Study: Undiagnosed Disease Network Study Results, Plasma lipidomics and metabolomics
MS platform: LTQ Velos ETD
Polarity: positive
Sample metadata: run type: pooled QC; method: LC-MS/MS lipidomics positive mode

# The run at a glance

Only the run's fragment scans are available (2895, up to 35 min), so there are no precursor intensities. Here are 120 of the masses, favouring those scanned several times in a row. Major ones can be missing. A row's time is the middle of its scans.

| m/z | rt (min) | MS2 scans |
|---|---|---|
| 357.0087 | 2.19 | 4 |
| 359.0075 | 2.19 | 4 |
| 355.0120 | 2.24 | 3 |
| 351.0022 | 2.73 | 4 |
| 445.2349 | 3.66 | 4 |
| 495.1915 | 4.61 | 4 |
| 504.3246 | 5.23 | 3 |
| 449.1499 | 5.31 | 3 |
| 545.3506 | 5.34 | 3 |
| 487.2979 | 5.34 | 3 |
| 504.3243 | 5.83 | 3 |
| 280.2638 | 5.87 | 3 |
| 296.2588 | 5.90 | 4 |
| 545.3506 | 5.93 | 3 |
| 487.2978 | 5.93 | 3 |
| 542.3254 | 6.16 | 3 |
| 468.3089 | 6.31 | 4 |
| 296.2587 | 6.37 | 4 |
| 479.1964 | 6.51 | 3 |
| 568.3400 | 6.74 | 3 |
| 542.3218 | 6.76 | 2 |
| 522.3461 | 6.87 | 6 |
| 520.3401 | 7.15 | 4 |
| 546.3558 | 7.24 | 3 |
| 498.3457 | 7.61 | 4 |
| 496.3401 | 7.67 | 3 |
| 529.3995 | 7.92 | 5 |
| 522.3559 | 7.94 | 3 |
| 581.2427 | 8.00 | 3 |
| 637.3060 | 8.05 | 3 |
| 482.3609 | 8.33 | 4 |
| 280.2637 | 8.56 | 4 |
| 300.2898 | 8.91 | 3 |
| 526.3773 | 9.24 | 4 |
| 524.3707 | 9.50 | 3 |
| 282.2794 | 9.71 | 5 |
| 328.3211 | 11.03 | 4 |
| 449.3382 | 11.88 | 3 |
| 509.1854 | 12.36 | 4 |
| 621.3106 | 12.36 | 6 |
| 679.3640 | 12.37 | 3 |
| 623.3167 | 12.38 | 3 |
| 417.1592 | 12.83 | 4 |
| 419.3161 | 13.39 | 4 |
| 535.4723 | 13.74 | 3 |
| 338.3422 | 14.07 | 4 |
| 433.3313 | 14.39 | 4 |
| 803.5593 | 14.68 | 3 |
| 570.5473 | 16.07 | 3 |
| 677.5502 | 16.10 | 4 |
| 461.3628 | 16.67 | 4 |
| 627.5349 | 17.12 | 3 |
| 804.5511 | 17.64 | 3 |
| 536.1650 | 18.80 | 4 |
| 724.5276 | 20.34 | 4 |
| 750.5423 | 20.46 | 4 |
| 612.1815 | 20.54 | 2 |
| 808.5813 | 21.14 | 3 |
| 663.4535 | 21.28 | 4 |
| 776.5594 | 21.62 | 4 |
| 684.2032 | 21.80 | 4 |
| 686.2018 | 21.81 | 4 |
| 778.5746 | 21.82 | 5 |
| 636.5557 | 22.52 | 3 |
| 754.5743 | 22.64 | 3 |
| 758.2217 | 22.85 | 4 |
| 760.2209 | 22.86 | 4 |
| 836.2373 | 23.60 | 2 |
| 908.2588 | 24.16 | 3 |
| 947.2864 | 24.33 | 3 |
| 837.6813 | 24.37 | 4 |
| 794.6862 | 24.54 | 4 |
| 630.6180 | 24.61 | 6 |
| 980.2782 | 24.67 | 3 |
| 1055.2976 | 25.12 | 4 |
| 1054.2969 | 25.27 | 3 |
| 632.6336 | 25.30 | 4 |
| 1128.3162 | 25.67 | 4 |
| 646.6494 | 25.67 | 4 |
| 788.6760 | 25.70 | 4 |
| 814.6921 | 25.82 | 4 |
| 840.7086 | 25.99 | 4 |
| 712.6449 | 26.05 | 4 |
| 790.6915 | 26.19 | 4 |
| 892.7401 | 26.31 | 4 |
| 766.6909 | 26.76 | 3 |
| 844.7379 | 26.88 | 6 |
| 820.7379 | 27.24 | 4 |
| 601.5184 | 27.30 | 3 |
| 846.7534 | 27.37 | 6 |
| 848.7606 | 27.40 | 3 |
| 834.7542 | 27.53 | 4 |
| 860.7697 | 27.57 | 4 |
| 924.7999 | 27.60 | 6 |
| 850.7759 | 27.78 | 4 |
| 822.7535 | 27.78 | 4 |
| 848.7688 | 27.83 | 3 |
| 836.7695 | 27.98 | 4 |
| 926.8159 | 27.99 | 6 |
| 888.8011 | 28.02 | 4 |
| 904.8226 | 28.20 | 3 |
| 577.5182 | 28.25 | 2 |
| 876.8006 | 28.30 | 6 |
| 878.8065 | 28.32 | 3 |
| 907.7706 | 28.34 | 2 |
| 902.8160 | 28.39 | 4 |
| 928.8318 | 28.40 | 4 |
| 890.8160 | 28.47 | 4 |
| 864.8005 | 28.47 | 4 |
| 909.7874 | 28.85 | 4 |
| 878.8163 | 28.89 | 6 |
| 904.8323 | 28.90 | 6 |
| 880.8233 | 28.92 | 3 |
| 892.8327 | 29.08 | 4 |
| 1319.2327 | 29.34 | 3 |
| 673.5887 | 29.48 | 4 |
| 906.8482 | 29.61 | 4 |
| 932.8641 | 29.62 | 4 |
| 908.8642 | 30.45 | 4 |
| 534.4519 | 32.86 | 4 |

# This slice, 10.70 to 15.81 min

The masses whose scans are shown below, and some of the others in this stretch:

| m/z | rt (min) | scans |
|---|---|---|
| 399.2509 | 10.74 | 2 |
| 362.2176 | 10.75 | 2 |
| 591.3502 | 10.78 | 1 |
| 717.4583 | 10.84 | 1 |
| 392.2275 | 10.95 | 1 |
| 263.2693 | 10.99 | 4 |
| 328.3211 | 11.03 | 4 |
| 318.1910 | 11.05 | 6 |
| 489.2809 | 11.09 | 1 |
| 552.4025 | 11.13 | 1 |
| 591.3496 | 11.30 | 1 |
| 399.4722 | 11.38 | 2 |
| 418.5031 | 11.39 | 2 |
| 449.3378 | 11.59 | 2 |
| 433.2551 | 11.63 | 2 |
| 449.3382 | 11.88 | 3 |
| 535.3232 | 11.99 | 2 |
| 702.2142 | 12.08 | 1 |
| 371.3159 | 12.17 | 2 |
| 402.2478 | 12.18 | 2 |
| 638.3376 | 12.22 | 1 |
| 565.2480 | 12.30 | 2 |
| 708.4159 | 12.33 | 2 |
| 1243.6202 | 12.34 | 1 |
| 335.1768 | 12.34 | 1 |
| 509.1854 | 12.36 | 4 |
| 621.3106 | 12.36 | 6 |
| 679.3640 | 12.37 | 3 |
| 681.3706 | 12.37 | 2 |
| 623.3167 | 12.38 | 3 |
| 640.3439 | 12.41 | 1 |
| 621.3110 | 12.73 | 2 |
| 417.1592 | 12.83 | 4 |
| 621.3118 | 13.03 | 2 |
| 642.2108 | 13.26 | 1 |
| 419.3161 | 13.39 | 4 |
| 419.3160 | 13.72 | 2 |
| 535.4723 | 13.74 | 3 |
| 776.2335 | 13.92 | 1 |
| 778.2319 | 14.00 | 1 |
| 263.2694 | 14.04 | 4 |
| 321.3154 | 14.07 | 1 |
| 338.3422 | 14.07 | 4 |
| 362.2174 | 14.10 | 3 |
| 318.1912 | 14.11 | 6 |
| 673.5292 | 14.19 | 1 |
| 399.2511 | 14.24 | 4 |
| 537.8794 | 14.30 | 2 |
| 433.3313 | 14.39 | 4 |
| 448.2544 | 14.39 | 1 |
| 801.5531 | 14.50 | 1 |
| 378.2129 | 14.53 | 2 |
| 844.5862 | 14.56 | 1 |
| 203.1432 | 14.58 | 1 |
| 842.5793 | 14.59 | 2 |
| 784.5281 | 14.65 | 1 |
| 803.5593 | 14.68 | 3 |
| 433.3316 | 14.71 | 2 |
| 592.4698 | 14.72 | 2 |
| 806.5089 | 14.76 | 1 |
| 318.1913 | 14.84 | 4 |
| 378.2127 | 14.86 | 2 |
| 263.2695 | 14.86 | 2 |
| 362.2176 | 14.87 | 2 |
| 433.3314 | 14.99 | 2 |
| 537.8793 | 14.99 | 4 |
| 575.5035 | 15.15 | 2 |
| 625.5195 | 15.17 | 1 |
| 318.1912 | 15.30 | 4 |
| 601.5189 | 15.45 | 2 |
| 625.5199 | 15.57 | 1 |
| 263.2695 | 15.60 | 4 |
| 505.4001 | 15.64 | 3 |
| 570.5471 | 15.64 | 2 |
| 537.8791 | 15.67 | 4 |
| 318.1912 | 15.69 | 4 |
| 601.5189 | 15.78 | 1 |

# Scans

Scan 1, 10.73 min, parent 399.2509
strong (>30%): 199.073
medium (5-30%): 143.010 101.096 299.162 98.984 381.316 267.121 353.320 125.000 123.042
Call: [M+H]+ of C18H39O7P, probably Tri(butoxyethyl)phosphate, CCCCOCCOP(=O)(OCCOCCCC)OCCOCCCC. Confidence 0.89. Likely class: Organic phosphoric acids and derivatives.
Peak formulas, by exact mass: 98.984: H4O4P+; 101.096: C6H13O+ (piece *CCOCCCC); 125.000: C2H6O4P+; 143.010: C2H8O5P+; 199.073: C6H16O5P+; 299.162: C12H28O6P+ (piece *OP(=O)(OCCOCCCC)OCCOCCCC)
Chance of each structure for C18H39O7P [M+H]+: Tri(butoxyethyl)phosphate, CCCCOCCOP(=O)(OCCOCCCC)OCCOCCCC: 89%; not listed: 11%

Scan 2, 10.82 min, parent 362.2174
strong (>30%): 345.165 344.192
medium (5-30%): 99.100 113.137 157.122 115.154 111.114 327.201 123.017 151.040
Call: Composition C17H32NO7+; not identified further. A better scan would help confirm this.

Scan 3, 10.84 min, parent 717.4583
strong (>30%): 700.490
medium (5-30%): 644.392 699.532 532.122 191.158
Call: Best ion formula, uncertain: C42H61N4O6+. A better scan would help confirm this. Much of the strong signal is not assigned to this ion.

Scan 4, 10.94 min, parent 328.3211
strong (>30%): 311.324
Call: Composition C20H42NO2+; not identified further. A better scan would help confirm this. Much of the strong signal is not assigned to this ion.

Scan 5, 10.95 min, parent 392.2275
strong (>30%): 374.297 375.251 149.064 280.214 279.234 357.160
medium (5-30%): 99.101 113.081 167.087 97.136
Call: Fragments with one fitting formula: 113.081 C4H9N4+. No formula scored well. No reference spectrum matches.

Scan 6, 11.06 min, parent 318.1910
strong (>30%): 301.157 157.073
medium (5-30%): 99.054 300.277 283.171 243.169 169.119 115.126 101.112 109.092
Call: Composition C15H28NO6+; not identified further. A better scan would help confirm this. Much of the strong signal is not assigned to this ion.

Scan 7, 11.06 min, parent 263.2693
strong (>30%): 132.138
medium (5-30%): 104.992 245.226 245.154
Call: Best ion formula, uncertain: C14H35N2O2+. Confidence 0.74.
Peak formulas, by exact mass: 132.138: C7H18NO+

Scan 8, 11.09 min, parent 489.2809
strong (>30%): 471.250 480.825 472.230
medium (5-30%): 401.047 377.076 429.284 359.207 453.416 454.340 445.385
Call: Best ion formula, uncertain: C26H42NaO7+. A better scan would help confirm this.

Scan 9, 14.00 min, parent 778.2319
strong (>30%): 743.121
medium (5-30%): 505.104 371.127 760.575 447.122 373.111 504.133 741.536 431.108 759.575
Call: Reads as siloxane background ion. A better scan would help confirm this. Confidence 0.93.

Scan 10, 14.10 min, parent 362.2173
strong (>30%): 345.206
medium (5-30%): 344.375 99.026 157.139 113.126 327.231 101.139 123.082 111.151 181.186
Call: Composition C17H32NO7+; not identified further. A better scan would help confirm this.

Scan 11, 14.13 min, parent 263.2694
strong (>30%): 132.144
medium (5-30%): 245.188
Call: Best ion formula, uncertain: C14H35N2O2+. A better scan would help confirm this. Much of the strong signal is not assigned to this ion.

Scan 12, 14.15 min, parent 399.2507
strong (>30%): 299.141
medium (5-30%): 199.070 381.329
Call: Best ion formula, uncertain: C18H40O7P+. Much of the strong signal is not assigned to this ion.

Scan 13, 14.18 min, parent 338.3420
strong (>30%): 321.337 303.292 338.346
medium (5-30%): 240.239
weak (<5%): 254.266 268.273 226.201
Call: Best ion formula, uncertain: C22H44NO+. A better scan would help confirm this.

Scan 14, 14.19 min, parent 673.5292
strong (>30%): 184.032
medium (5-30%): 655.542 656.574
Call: Best ion formula, uncertain: C37H74N2O6P+. A better scan would help confirm this.

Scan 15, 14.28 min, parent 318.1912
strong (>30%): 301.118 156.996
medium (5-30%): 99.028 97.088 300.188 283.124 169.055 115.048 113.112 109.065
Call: Composition C15H28NO6+; not identified further. A better scan would help confirm this. Much of the strong signal is not assigned to this ion.

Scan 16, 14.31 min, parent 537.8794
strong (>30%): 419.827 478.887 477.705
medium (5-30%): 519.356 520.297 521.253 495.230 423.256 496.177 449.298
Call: Reads as inorganic or metal-containing ion. A better scan would help confirm this. Confidence 0.78.

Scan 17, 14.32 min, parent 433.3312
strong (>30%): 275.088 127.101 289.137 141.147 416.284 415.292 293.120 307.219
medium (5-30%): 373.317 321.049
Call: Best ion formula, uncertain: C27H45O4+. A better scan would help confirm this. Much of the strong signal is not assigned to this ion.

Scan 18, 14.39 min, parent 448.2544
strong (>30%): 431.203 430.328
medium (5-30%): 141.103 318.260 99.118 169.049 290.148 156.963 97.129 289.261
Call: Fragments with one fitting formula: 141.103 C7H13N2O+. No formula scored well. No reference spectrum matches.

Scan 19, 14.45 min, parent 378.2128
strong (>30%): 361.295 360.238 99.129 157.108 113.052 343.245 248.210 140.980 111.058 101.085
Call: Fragments with one fitting formula: 157.108 C6H13N4O+. No formula scored well. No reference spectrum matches.

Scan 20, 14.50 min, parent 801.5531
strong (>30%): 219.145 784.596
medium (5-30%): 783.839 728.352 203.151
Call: [M+NH4]+ of C48H69N3O6; a weak lead is Irganox 3114, CC(C)(C)c1cc(Cn2c(=O)n(Cc3cc(C(C)(C)C)c(O)c(C(C)(C)C)c3)c(=O)n(Cc3cc(C(C)(C)C)c(O)c(C(C)(C)C)c3)c2=O)cc(C(C)(C)C)c1O or something close to it. A better scan would help confirm this. Confidence 0.66.
Peak formulas, by exact mass: 203.151: C8H19N4O2+; 219.145: C8H19N4O3+
Chance of each structure for C48H69N3O6 [M+NH4]+: Irganox 3114, CC(C)(C)c1cc(Cn2c(=O)n(Cc3cc(C(C)(C)C)c(O)c(C(C)(C)C)c3)c(=O)n(Cc3cc(C(C)(C)C)c(O)c(C(C)(C)C)c3)c2=O)cc(C(C)(C)C)c1O: 28%; not listed: 72%

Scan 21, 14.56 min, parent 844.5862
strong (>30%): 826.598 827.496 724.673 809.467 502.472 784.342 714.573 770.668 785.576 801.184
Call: Best ion formula, uncertain: C49H83NO8P+. A better scan would help confirm this.

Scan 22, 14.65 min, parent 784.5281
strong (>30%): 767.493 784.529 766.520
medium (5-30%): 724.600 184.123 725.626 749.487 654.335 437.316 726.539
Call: Best ion formula, uncertain: C46H75NO7P+. A better scan would help confirm this.

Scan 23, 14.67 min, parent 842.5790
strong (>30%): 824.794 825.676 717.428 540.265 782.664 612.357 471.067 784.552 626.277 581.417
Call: Best ion formula, uncertain: C50H76N5O6+. This ion alone may not settle the call.

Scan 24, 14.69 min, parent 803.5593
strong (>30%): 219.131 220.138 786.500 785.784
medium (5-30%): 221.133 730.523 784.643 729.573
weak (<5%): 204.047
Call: Best ion formula, uncertain: C48H73N4O6+. What was isolated is the M+2 isotope of that ion.

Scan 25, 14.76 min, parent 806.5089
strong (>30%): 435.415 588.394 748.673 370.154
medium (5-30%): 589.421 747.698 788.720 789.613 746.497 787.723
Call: Likely formula C48H69N3O6 ([M+Na]+, ion C48H69N3NaO6+). A better scan would help confirm this. Confidence 0.72.
Peak formulas, by exact mass: 746.497: C47H67N2NaO4+•

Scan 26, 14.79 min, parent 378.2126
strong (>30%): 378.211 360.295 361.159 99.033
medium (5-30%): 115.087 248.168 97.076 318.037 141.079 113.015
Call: Fragments with one fitting formula: 115.087 C5H11N2O+, 97.076 C5H9N2+. No formula scored well. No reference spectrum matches.

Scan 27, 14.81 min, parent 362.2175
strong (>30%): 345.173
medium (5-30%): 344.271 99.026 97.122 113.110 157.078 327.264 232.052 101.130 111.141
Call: Composition C17H32NO7+; not identified further. A better scan would help confirm this.

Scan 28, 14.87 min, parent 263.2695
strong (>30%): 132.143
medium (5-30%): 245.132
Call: Best ion formula, uncertain: C14H35N2O2+. A better scan would help confirm this. Much of the strong signal is not assigned to this ion.

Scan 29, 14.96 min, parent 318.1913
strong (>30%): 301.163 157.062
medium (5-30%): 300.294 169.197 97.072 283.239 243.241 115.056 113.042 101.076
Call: Likely formula C15H24O6 ([M+NH4]+, ion C15H28NO6+). A better scan would help confirm this. Confidence 0.84.
Peak formulas, by exact mass: 301.163: C15H25O6+ loss of NH3
Chance of each structure for C15H24O6 [M+NH4]+: CC=COC1C(C2COC(C)(C)O2)OC2OC(C)(C)OC21: 10%; not listed: 90%

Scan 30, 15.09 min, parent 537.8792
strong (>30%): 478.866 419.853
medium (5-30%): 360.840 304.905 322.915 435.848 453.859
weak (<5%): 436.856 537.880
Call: Reads as inorganic or metal-containing ion. Confidence 0.80.

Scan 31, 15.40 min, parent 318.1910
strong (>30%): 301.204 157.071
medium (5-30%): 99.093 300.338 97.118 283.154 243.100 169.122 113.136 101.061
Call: Composition C15H28NO6+; not identified further. A better scan would help confirm this. Much of the strong signal is not assigned to this ion.

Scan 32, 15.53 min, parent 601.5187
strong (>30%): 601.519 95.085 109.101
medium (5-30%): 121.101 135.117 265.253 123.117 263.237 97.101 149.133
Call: Likely formula C39H70O5 ([M+H-H2O]+, ion C39H69O4+). Confidence 0.84.
Peak formulas, by exact mass: 95.085: C7H11+; 97.101: C7H13+; 109.101: C8H13+; 121.101: C9H13+; 123.117: C9H15+; 135.117: C10H15+; 149.133: C11H17+; 263.237: C18H31O+; 265.253: C18H33O+; 601.519: precursor

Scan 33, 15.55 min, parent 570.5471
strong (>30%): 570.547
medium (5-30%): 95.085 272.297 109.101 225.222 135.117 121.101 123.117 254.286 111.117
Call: Fragments with one fitting formula: 135.117 C10H15+, 123.117 C9H15+, 121.101 C9H13+, 111.117 C8H15+, 109.101 C8H13+, 95.085 C7H11+. No formula scored well. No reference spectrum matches.

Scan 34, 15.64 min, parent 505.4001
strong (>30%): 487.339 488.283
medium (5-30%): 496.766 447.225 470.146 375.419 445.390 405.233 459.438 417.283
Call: Best ion formula, uncertain: C30H53N2O4+. A better scan would help confirm this.

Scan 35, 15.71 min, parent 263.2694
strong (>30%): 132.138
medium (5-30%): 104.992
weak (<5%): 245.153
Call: Best ion formula, uncertain: C14H35N2O2+. Confidence 0.74.
Peak formulas, by exact mass: 132.138: C7H18NO+

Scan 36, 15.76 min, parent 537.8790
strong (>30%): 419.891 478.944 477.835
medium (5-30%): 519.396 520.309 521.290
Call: Reads as inorganic or metal-containing ion. A better scan would help confirm this. Confidence 0.78.

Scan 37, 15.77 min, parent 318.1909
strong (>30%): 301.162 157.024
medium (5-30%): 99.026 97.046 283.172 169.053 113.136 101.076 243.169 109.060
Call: Best ion formula, uncertain: C15H28NO6+. A better scan would help confirm this.

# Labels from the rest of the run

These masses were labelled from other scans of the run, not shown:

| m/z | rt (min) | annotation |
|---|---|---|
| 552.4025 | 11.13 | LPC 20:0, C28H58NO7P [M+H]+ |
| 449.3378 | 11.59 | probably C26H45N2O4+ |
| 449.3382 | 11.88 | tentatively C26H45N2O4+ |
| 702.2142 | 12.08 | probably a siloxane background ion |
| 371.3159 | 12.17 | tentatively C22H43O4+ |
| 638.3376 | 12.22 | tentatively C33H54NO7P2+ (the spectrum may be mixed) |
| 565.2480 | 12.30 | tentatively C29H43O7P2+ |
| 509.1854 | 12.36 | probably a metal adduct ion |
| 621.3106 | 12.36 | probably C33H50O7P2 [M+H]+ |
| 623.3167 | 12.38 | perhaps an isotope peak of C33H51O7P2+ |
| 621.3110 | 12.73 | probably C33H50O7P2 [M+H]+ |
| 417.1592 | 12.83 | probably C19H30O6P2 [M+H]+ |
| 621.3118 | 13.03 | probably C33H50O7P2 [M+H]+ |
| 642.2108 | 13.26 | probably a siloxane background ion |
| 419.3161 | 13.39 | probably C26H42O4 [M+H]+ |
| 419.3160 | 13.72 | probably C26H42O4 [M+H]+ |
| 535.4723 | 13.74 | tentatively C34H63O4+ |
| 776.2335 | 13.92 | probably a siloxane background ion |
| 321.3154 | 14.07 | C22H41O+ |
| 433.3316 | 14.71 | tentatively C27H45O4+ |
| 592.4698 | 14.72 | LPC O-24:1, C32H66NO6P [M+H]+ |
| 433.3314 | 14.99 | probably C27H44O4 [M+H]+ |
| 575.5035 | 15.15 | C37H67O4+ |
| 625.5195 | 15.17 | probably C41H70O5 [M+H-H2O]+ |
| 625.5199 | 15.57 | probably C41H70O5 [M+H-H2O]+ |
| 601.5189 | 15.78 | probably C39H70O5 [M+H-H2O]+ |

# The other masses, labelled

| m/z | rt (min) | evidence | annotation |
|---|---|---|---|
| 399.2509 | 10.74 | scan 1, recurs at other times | likely Tri(butoxyethyl)phosphate, C18H39O7P [M+H]+, usually a lab contaminant (perhaps background, or a peak's tail) |
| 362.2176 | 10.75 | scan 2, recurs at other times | probably C17H32NO7+ (perhaps background, or a peak's tail) |
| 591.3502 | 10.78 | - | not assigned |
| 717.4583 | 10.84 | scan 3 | tentatively C42H61N4O6+ (the spectrum may be mixed) |
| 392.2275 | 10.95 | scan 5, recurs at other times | not assigned (perhaps background, or a peak's tail) |
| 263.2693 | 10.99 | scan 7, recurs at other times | tentatively C14H35N2O2+ (perhaps background, or a peak's tail) |
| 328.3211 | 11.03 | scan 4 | probably C20H42NO2+ (the spectrum may be mixed) |
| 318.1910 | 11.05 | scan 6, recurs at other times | probably C15H28NO6+ (the spectrum may be mixed) (perhaps background, or a peak's tail) |
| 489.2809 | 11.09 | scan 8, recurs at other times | tentatively C26H42NaO7+ (perhaps background, or a peak's tail) |
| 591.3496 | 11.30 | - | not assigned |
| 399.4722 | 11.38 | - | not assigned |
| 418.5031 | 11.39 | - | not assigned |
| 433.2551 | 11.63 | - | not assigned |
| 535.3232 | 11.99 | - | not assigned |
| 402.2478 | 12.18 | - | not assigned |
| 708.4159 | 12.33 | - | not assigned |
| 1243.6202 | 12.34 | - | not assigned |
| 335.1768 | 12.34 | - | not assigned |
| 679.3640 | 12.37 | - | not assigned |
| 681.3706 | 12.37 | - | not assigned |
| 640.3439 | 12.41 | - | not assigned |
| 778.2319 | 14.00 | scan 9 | probably a siloxane background ion |
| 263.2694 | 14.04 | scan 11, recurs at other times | tentatively C14H35N2O2+ (the spectrum may be mixed) (perhaps background, or a peak's tail) |
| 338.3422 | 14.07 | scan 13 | tentatively C22H44NO+ |
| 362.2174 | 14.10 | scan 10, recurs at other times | probably C17H32NO7+ (perhaps background, or a peak's tail) |
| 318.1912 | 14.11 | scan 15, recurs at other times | probably C15H28NO6+ (the spectrum may be mixed) (perhaps background, or a peak's tail) |
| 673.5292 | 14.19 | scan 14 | tentatively C37H74N2O6P+ |
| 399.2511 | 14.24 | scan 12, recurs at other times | tentatively C18H40O7P+ (the spectrum may be mixed) (perhaps background, or a peak's tail) |
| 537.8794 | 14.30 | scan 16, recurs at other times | probably an inorganic or metal-containing ion (perhaps background, or a peak's tail) |
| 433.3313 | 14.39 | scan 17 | tentatively C27H45O4+ (the spectrum may be mixed) |
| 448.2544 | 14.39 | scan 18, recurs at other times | not assigned (perhaps background, or a peak's tail) |
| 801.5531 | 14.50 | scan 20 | tentatively Irganox 3114 or an isomer, C48H69N3O6 [M+NH4]+, usually a lab contaminant |
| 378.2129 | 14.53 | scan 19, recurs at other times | not assigned (perhaps background, or a peak's tail) |
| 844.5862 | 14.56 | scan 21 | tentatively C49H83NO8P+ |
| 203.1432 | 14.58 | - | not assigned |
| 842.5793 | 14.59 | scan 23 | tentatively C50H76N5O6+ |
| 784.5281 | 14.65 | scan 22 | tentatively C46H75NO7P+ |
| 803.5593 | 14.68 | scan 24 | perhaps an isotope peak of C48H73N4O6+ |
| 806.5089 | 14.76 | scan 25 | probably C48H69N3O6 [M+Na]+ |
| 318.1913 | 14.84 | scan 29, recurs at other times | probably C15H24O6 [M+NH4]+ (perhaps background, or a peak's tail) |
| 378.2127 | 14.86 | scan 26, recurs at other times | not assigned (perhaps background, or a peak's tail) |
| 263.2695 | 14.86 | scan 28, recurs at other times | tentatively C14H35N2O2+ (the spectrum may be mixed) (perhaps background, or a peak's tail) |
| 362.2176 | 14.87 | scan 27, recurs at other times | probably C17H32NO7+ (perhaps background, or a peak's tail) |
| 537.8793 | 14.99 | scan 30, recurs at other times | probably an inorganic or metal-containing ion (perhaps background, or a peak's tail) |
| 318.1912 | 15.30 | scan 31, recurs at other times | probably C15H28NO6+ (the spectrum may be mixed) (perhaps background, or a peak's tail) |
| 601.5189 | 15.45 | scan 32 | probably C39H70O5 [M+H-H2O]+ |
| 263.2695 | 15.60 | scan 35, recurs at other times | tentatively C14H35N2O2+ (perhaps background, or a peak's tail) |
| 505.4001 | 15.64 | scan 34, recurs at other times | tentatively C30H53N2O4+ (perhaps background, or a peak's tail) |
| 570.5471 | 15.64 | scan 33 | not assigned |
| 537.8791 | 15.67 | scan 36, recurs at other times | probably an inorganic or metal-containing ion (perhaps background, or a peak's tail) |
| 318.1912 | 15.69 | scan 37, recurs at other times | tentatively C15H28NO6+ (perhaps background, or a peak's tail) |